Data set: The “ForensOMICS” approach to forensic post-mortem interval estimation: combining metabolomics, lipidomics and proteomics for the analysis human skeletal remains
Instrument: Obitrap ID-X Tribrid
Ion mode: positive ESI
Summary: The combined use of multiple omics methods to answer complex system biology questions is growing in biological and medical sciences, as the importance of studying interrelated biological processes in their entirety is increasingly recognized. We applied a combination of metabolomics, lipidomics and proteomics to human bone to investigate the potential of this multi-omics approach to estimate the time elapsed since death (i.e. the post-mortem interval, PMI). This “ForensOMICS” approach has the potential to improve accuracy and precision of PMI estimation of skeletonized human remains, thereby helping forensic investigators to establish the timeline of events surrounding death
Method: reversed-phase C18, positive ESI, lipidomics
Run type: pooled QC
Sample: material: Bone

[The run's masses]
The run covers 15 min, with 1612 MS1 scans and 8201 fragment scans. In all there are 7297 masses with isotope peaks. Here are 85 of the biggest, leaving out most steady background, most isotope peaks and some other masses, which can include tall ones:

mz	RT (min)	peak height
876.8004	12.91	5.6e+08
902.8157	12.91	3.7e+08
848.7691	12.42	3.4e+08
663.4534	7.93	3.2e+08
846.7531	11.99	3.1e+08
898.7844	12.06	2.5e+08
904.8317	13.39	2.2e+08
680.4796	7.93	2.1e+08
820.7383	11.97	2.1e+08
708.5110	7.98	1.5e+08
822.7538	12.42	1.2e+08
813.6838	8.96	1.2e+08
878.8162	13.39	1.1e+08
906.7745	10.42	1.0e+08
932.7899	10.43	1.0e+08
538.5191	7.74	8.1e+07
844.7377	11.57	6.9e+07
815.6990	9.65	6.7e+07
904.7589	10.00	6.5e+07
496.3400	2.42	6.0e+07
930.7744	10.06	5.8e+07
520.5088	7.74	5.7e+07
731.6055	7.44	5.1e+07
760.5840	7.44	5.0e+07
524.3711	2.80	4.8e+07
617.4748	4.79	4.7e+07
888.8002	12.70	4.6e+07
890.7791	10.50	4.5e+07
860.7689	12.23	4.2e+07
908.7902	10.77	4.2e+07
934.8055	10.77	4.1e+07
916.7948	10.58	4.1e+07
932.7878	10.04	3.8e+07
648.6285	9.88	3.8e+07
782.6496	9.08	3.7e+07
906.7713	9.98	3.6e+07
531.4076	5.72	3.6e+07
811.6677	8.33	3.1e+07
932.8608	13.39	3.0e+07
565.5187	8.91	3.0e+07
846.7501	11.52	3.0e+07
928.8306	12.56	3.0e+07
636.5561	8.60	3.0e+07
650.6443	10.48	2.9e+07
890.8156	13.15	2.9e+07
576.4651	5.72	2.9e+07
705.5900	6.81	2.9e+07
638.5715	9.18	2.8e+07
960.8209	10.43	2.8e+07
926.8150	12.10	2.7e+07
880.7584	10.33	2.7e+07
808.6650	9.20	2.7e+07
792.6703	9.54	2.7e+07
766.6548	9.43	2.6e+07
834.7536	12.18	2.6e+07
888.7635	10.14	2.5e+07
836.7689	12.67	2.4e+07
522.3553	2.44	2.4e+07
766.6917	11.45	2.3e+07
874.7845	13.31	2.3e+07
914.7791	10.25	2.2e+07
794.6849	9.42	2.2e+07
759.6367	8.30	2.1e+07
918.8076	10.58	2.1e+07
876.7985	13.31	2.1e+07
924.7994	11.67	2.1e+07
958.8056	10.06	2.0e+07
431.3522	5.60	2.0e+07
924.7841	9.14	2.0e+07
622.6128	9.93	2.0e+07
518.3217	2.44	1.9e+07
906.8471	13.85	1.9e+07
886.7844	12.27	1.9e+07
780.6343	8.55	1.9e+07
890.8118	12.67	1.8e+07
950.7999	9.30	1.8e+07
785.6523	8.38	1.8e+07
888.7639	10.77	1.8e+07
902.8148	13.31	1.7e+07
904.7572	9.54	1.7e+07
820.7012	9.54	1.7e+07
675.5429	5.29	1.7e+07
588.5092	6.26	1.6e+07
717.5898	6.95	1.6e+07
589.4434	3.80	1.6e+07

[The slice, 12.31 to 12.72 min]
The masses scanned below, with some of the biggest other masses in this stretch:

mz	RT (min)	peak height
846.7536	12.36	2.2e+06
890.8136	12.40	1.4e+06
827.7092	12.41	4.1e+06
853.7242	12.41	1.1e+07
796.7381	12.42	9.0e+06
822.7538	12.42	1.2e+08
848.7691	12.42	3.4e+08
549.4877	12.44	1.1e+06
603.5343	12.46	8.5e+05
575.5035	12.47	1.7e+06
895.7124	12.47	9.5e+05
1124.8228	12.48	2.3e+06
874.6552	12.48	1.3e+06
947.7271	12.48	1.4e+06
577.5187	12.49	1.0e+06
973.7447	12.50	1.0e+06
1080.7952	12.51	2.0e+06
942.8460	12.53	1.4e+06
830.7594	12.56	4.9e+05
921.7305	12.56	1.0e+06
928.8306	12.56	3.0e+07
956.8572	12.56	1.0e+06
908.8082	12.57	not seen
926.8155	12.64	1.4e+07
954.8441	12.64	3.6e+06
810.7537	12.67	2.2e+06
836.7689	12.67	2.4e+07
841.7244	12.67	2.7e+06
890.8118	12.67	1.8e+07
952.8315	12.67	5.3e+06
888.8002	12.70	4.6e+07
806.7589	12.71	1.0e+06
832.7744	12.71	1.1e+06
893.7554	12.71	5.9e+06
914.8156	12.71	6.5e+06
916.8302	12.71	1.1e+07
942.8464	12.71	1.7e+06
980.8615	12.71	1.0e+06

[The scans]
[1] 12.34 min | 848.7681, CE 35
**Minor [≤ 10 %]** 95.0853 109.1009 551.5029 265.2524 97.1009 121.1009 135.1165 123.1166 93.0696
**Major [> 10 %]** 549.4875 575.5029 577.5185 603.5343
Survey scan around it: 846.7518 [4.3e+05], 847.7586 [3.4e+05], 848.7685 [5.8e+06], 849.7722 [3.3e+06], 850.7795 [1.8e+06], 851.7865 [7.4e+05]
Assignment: [M+NH4]+ of TG 50:2, C53H98O6 (rule-based lipid annotation). Only the total of carbons and double bonds is known.
Peaks:
95.0853 = C7H11+
109.1009 = C8H13+
265.2524 = C18H33O+
549.4875 = C35H65O4+
551.5029 = C35H67O4+
575.5029 = C37H67O4+
577.5185 = C37H69O4+
603.5343 = C39H71O4+

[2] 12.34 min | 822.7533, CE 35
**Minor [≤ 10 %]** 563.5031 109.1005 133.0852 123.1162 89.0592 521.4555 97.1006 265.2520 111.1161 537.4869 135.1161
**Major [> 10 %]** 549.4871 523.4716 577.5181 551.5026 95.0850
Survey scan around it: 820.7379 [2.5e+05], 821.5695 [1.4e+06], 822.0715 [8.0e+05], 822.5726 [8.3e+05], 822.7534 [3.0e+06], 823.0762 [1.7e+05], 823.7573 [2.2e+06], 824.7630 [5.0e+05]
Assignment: [M+NH4]+ of TG 48:1, C51H96O6 (rule-based lipid annotation).
Peaks:
95.0850 = C7H11+
109.1005 = C8H13+
123.1162 = C9H15+
523.4716 = C33H63O4+
549.4871 = C35H65O4+
551.5026 = C35H67O4+
563.5031 = C36H67O4+
577.5181 = C37H69O4+

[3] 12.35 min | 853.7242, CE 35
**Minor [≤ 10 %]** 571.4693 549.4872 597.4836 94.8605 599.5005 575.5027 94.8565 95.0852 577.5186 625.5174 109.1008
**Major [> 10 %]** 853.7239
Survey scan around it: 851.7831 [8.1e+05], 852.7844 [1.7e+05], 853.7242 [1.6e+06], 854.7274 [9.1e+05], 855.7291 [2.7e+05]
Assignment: Comes out with scan 1, and the two masses fit one molecule, C53H98O6, as [M+NH4]+ there and [M+Na]+ here. So this ion is probably C53H98NaO6+.
Peaks:
95.0852 = C7H11+
109.1008 = C8H13+
549.4872 = C35H65O4+
575.5027 = C37H67O4+
577.5186 = C37H69O4+
597.4836 = C37H66NaO4+
625.5174 = C39H70NaO4+
853.7239 = C53H98NaO6+ precursor

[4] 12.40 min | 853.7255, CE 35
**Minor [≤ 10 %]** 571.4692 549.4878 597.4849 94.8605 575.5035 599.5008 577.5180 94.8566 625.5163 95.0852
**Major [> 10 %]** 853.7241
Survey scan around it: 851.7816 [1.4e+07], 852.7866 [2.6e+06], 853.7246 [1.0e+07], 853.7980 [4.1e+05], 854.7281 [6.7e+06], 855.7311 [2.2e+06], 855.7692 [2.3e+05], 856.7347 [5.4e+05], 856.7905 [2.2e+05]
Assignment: Elutes with scan 1, and the two masses fit one molecule, C53H98O6, as [M+NH4]+ there and [M+Na]+ here. The ion is then C53H98NaO6+.
Peaks:
95.0852 = C7H11+
549.4878 = C35H65O4+
575.5035 = C37H67O4+
577.5180 = C37H69O4+
597.4849 = C37H66NaO4+
625.5163 = C39H70NaO4+
853.7241 = C53H98NaO6+ precursor

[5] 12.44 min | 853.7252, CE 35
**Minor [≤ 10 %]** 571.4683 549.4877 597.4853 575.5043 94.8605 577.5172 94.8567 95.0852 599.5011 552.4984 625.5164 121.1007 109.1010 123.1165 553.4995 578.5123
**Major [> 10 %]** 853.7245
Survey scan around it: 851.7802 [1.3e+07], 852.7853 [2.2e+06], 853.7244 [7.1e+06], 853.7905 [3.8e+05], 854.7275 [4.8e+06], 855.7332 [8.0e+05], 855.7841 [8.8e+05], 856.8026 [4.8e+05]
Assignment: Comes out with scan 1, and together they fit one molecule, C53H98O6, as [M+NH4]+ there and [M+Na]+ here. That would make the ion C53H98NaO6+.
Peaks:
95.0852 = C7H11+
109.1010 = C8H13+
121.1007 = C9H13+
123.1165 = C9H15+
549.4877 = C35H65O4+
575.5043 = C37H67O4+
597.4853 = C37H66NaO4+
625.5164 = C39H70NaO4+
853.7245 = C53H98NaO6+ precursor

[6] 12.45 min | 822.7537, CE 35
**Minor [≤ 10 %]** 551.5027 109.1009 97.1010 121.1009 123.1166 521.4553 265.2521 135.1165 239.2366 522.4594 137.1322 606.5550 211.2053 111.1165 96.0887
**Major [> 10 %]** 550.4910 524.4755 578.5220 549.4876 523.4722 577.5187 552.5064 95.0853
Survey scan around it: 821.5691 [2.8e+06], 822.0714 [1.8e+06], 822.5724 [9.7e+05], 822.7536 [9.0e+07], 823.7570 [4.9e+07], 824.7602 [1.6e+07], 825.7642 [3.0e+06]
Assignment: Level 3: TG 48:1 | C51H96O6 | [M+NH4]+.
Peaks:
95.0853 = C7H11+
97.1010 = C7H13+
109.1009 = C8H13+
121.1009 = C9H13+
523.4722 = C33H63O4+
549.4876 = C35H65O4+
551.5027 = C35H67O4+
577.5187 = C37H69O4+

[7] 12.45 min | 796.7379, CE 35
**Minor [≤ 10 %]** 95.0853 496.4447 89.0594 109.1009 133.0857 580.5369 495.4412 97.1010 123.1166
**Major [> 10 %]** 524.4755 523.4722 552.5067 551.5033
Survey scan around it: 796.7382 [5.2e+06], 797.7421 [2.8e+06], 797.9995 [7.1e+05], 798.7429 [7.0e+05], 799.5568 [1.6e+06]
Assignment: [M+NH4]+ of TG 46:0, C49H94O6 (rule-based lipid annotation).
Peaks:
95.0853 = C7H11+
109.1009 = C8H13+
523.4722 = C33H63O4+
551.5033 = C35H67O4+

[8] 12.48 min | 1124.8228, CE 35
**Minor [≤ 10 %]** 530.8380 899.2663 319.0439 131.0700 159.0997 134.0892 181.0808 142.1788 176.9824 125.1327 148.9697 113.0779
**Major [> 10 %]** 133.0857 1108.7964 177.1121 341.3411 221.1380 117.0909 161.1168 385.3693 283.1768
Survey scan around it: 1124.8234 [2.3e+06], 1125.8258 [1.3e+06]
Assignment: [M+NH4]+ of C56H114O20; a weak lead is CCCCCCCCCCCCCCCCCCOCCOCCOCCOCCOCCOCCOCCOCCOCCOCCOCCOCCOCCOCCOCCOCCOCCOCCOCCO or something close to it. (p = 0.52).
Peaks:
117.0909 = C6H13O2+
125.1327 = C9H17+
131.0700 = C6H11O3+
161.1168 = C8H17O3+
221.1380 = C10H21O5+
283.1768 = C15H25NO4+•
319.0439 = C15H11O8+
341.3411 = C22H45O2+
385.3693 = C27H47N+•
Chance of each structure for C56H114O20 [M+NH4]+:
CCCCCCCCCCCCCCCCCCOCCOCCOCCOCCOCCOCCOCCOCCOCCOCCOCCOCCOCCOCCOCCOCCOCCOCCOCCO, p=0.33
none of these, p=0.67

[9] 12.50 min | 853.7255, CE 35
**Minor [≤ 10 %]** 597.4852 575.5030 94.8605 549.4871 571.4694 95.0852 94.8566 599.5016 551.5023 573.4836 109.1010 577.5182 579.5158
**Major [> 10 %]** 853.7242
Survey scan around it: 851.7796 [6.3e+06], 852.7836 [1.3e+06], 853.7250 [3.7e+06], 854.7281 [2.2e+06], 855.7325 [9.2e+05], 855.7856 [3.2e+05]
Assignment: Appears at about the same time as scan 1, and the two masses fit one molecule, C53H98O6, as [M+NH4]+ there and [M+Na]+ here. That would make the ion C53H98NaO6+.
Peaks:
95.0852 = C7H11+
109.1010 = C8H13+
549.4871 = C35H65O4+
551.5023 = C35H67O4+
573.4836 = C35H66NaO4+
575.5030 = C37H67O4+
577.5182 = C37H69O4+
597.4852 = C37H66NaO4+
853.7242 = C53H98NaO6+ precursor

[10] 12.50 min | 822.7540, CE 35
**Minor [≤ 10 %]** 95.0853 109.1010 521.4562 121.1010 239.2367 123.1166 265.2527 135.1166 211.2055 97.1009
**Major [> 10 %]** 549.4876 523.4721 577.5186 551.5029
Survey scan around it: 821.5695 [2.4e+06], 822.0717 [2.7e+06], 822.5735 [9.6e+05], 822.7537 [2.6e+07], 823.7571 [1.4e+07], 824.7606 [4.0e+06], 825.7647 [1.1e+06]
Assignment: triacylglycerol; TG 48:1; C51H96O6; [M+NH4]+.
Peaks:
95.0853 = C7H11+
109.1010 = C8H13+
523.4721 = C33H63O4+
549.4876 = C35H65O4+
551.5029 = C35H67O4+
577.5186 = C37H69O4+

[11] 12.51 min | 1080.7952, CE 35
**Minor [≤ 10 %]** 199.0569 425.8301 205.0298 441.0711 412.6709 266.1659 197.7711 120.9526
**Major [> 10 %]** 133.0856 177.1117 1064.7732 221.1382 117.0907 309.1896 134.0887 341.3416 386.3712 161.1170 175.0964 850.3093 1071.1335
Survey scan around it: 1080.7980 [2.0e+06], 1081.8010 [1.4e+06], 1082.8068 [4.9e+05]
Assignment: [M+NH4]+ of C54H110O19; a weak lead is CCCCCCCCCCCCCCCCCCOCCOCCOCCOCCOCCOCCOCCOCCOCCOCCOCCOCCOCCOCCOCCOCCOCCOCCO or something close to it. (p = 0.51).
Peaks:
117.0907 = C6H13O2+
161.1170 = C8H17O3+
175.0964 = C8H15O4+
221.1382 = C10H21O5+
309.1896 = C14H29O7+
341.3416 = C22H45O2+
441.0711 = C11H21O18+
Chance of each structure for C54H110O19 [M+NH4]+:
CCCCCCCCCCCCCCCCCCOCCOCCOCCOCCOCCOCCOCCOCCOCCOCCOCCOCCOCCOCCOCCOCCOCCOCCO, p=0.30
none of these, p=0.70

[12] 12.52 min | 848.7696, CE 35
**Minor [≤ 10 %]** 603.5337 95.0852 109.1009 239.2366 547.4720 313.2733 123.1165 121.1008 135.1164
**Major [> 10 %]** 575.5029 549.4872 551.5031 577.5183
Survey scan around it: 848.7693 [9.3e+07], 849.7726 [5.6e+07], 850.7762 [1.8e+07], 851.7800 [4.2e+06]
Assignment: Level 3: TG 50:2 | C53H98O6 | [M+NH4]+.
Peaks:
95.0852 = C7H11+
109.1009 = C8H13+
549.4872 = C35H65O4+
551.5031 = C35H67O4+
575.5029 = C37H67O4+
577.5183 = C37H69O4+
603.5337 = C39H71O4+

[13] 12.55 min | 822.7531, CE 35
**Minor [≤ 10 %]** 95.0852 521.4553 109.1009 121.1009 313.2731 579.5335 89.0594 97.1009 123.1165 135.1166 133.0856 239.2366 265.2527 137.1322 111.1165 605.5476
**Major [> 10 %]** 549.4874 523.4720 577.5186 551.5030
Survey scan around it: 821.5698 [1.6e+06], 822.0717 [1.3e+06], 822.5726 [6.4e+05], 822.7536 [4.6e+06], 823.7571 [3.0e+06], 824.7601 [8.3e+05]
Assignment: Level 3: TG 48:1 | C51H96O6 | [M+NH4]+.
Peaks:
95.0852 = C7H11+
109.1009 = C8H13+
121.1009 = C9H13+
313.2731 = C19H37O3+
521.4553 = C33H61O4+
523.4720 = C33H63O4+
549.4874 = C35H65O4+
551.5030 = C35H67O4+
577.5186 = C37H69O4+

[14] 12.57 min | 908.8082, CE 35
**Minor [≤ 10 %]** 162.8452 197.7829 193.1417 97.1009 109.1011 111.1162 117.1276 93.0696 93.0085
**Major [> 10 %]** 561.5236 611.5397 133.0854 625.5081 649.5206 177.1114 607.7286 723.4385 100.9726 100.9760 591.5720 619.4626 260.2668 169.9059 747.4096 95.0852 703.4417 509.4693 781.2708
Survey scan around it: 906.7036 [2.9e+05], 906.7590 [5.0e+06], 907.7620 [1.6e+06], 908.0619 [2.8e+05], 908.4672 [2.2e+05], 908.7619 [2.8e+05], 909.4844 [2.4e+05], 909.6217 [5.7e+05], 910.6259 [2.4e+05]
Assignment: Likely formula C59H102O5 ([M+NH4]+, ion C59H106NO5+). (p = 0.90). Likely class: Glycerolipids. A better scan would help confirm this.
Peaks:
93.0696 = C7H9+
95.0852 = C7H11+
97.1009 = C7H13+
109.1011 = C8H13+
111.1162 = C8H15+
117.1276 = C7H17O+
509.4693 = C36H61O+
561.5236 = C37H69O3+
611.5397 = C41H71O3+

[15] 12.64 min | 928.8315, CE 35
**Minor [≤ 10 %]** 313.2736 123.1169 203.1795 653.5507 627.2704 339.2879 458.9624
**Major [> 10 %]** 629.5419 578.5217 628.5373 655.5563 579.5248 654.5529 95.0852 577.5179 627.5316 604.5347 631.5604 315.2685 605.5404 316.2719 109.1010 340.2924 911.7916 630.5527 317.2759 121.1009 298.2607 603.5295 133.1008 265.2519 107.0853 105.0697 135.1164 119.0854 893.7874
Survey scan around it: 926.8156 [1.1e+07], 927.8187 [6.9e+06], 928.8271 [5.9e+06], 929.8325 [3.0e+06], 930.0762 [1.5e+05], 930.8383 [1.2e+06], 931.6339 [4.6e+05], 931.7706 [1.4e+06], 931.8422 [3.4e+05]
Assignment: triacylglycerol; TG 56:4; C59H106O6; [M+NH4]+.
Peaks:
95.0852 = C7H11+
105.0697 = C8H9+
107.0853 = C8H11+
109.1010 = C8H13+
119.0854 = C9H11+
121.1009 = C9H13+
123.1169 = C9H15+
135.1164 = C10H15+
203.1795 = C15H23+
265.2519 = C18H33O+
313.2736 = C19H37O3+
315.2685 = C22H35O+
339.2879 = C21H39O3+
577.5179 = C37H69O4+
627.5316 = C41H71O4+

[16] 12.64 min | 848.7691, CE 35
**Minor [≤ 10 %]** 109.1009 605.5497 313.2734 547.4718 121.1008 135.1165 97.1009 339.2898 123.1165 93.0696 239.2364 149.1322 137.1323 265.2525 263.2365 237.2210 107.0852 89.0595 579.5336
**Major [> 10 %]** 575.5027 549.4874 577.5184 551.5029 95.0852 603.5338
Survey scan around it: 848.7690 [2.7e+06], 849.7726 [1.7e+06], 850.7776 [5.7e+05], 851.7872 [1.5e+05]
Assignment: [M+NH4]+ of TG 50:2, C53H98O6 (rule-based lipid annotation).
Peaks:
95.0852 = C7H11+
97.1009 = C7H13+
109.1009 = C8H13+
121.1008 = C9H13+
123.1165 = C9H15+
135.1165 = C10H15+
313.2734 = C19H37O3+
339.2898 = C21H39O3+
547.4718 = C35H63O4+
549.4874 = C35H65O4+
551.5029 = C35H67O4+
575.5027 = C37H67O4+
577.5184 = C37H69O4+
603.5338 = C39H71O4+
605.5497 = C39H73O4+

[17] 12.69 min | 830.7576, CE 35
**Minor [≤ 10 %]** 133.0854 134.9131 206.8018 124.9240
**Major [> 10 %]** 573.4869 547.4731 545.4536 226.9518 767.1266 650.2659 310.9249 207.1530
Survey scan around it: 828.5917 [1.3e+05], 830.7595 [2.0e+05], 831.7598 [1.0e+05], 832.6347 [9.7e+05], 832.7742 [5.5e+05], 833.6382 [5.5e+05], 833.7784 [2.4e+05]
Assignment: Best ion formula, uncertain: C53H100NO5+.
Peaks:
545.4536 = C35H61O4+
547.4731 = C35H63O4+
573.4869 = C37H65O4+

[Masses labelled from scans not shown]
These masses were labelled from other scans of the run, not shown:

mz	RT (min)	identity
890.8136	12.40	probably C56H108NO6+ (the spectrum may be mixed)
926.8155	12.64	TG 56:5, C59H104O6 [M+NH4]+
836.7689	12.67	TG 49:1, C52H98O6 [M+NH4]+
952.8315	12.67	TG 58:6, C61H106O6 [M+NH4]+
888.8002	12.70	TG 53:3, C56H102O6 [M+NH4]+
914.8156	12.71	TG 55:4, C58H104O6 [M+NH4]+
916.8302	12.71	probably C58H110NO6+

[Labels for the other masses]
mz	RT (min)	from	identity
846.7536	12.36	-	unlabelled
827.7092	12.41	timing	probably [M+Na]+ of the molecule that gives 822.7538 (TG 48:1)
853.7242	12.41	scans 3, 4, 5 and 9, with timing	probably [M+Na]+ of the molecule that gives 848.7691 (TG 50:2)
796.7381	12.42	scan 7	TG 46:0, C49H94O6 [M+NH4]+
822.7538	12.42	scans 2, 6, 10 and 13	TG 48:1, C51H96O6 [M+NH4]+
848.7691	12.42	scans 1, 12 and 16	TG 50:2, C53H98O6 [M+NH4]+
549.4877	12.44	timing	probably an in-source fragment of the molecule that gives 848.7691 (TG 50:2)
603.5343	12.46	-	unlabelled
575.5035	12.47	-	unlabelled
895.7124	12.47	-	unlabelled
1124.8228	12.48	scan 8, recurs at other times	tentatively CCCCCCCCCCCCCCCCCCOCCOCCOCCOCCOCCOCCOCCOCCOCCOCCOCCOCCOCCOCCOCCOCCOCCOCCOCCO or an isomer, C56H114O20 [M+NH4]+, usually a lab contaminant (perhaps background, or a peak's tail)
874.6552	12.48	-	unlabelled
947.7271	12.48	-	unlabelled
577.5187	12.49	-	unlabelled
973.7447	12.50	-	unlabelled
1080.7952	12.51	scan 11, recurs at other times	tentatively CCCCCCCCCCCCCCCCCCOCCOCCOCCOCCOCCOCCOCCOCCOCCOCCOCCOCCOCCOCCOCCOCCOCCOCCO or an isomer, C54H110O19 [M+NH4]+, usually a lab contaminant (perhaps background, or a peak's tail)
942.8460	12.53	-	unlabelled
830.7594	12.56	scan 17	tentatively C53H100NO5+
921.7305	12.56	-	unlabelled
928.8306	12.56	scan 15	TG 56:4, C59H106O6 [M+NH4]+
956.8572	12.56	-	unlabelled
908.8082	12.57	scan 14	probably C59H102O5 [M+NH4]+ (not in the survey scan, so doubtful)
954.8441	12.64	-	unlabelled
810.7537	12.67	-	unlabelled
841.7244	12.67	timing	probably [M+Na]+ of the molecule that gives 836.7689 (TG 49:1)
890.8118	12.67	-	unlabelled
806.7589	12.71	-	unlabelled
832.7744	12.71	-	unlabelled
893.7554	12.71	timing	probably [M+Na]+ of the molecule that gives 888.8002 (TG 53:3)
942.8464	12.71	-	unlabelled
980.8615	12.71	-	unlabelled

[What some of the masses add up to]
- At 12.42 min, 3 masses probably come from one molecule, TG 50:2 (C53H98O6): 848.7691 [M+NH4]+, 853.7242 [M+Na]+ and 549.4877 fragment.
- At 12.42 min, 2 masses probably come from one molecule, TG 48:1 (C51H96O6): 822.7538 [M+NH4]+ and 827.7092 [M+Na]+.
- At 12.67 min, 2 masses probably come from one molecule, TG 49:1 (C52H98O6): 836.7689 [M+NH4]+ and 841.7244 [M+Na]+.
- At 12.70 min, 2 masses probably come from one molecule, TG 53:3 (C56H102O6): 888.8002 [M+NH4]+ and 893.7554 [M+Na]+.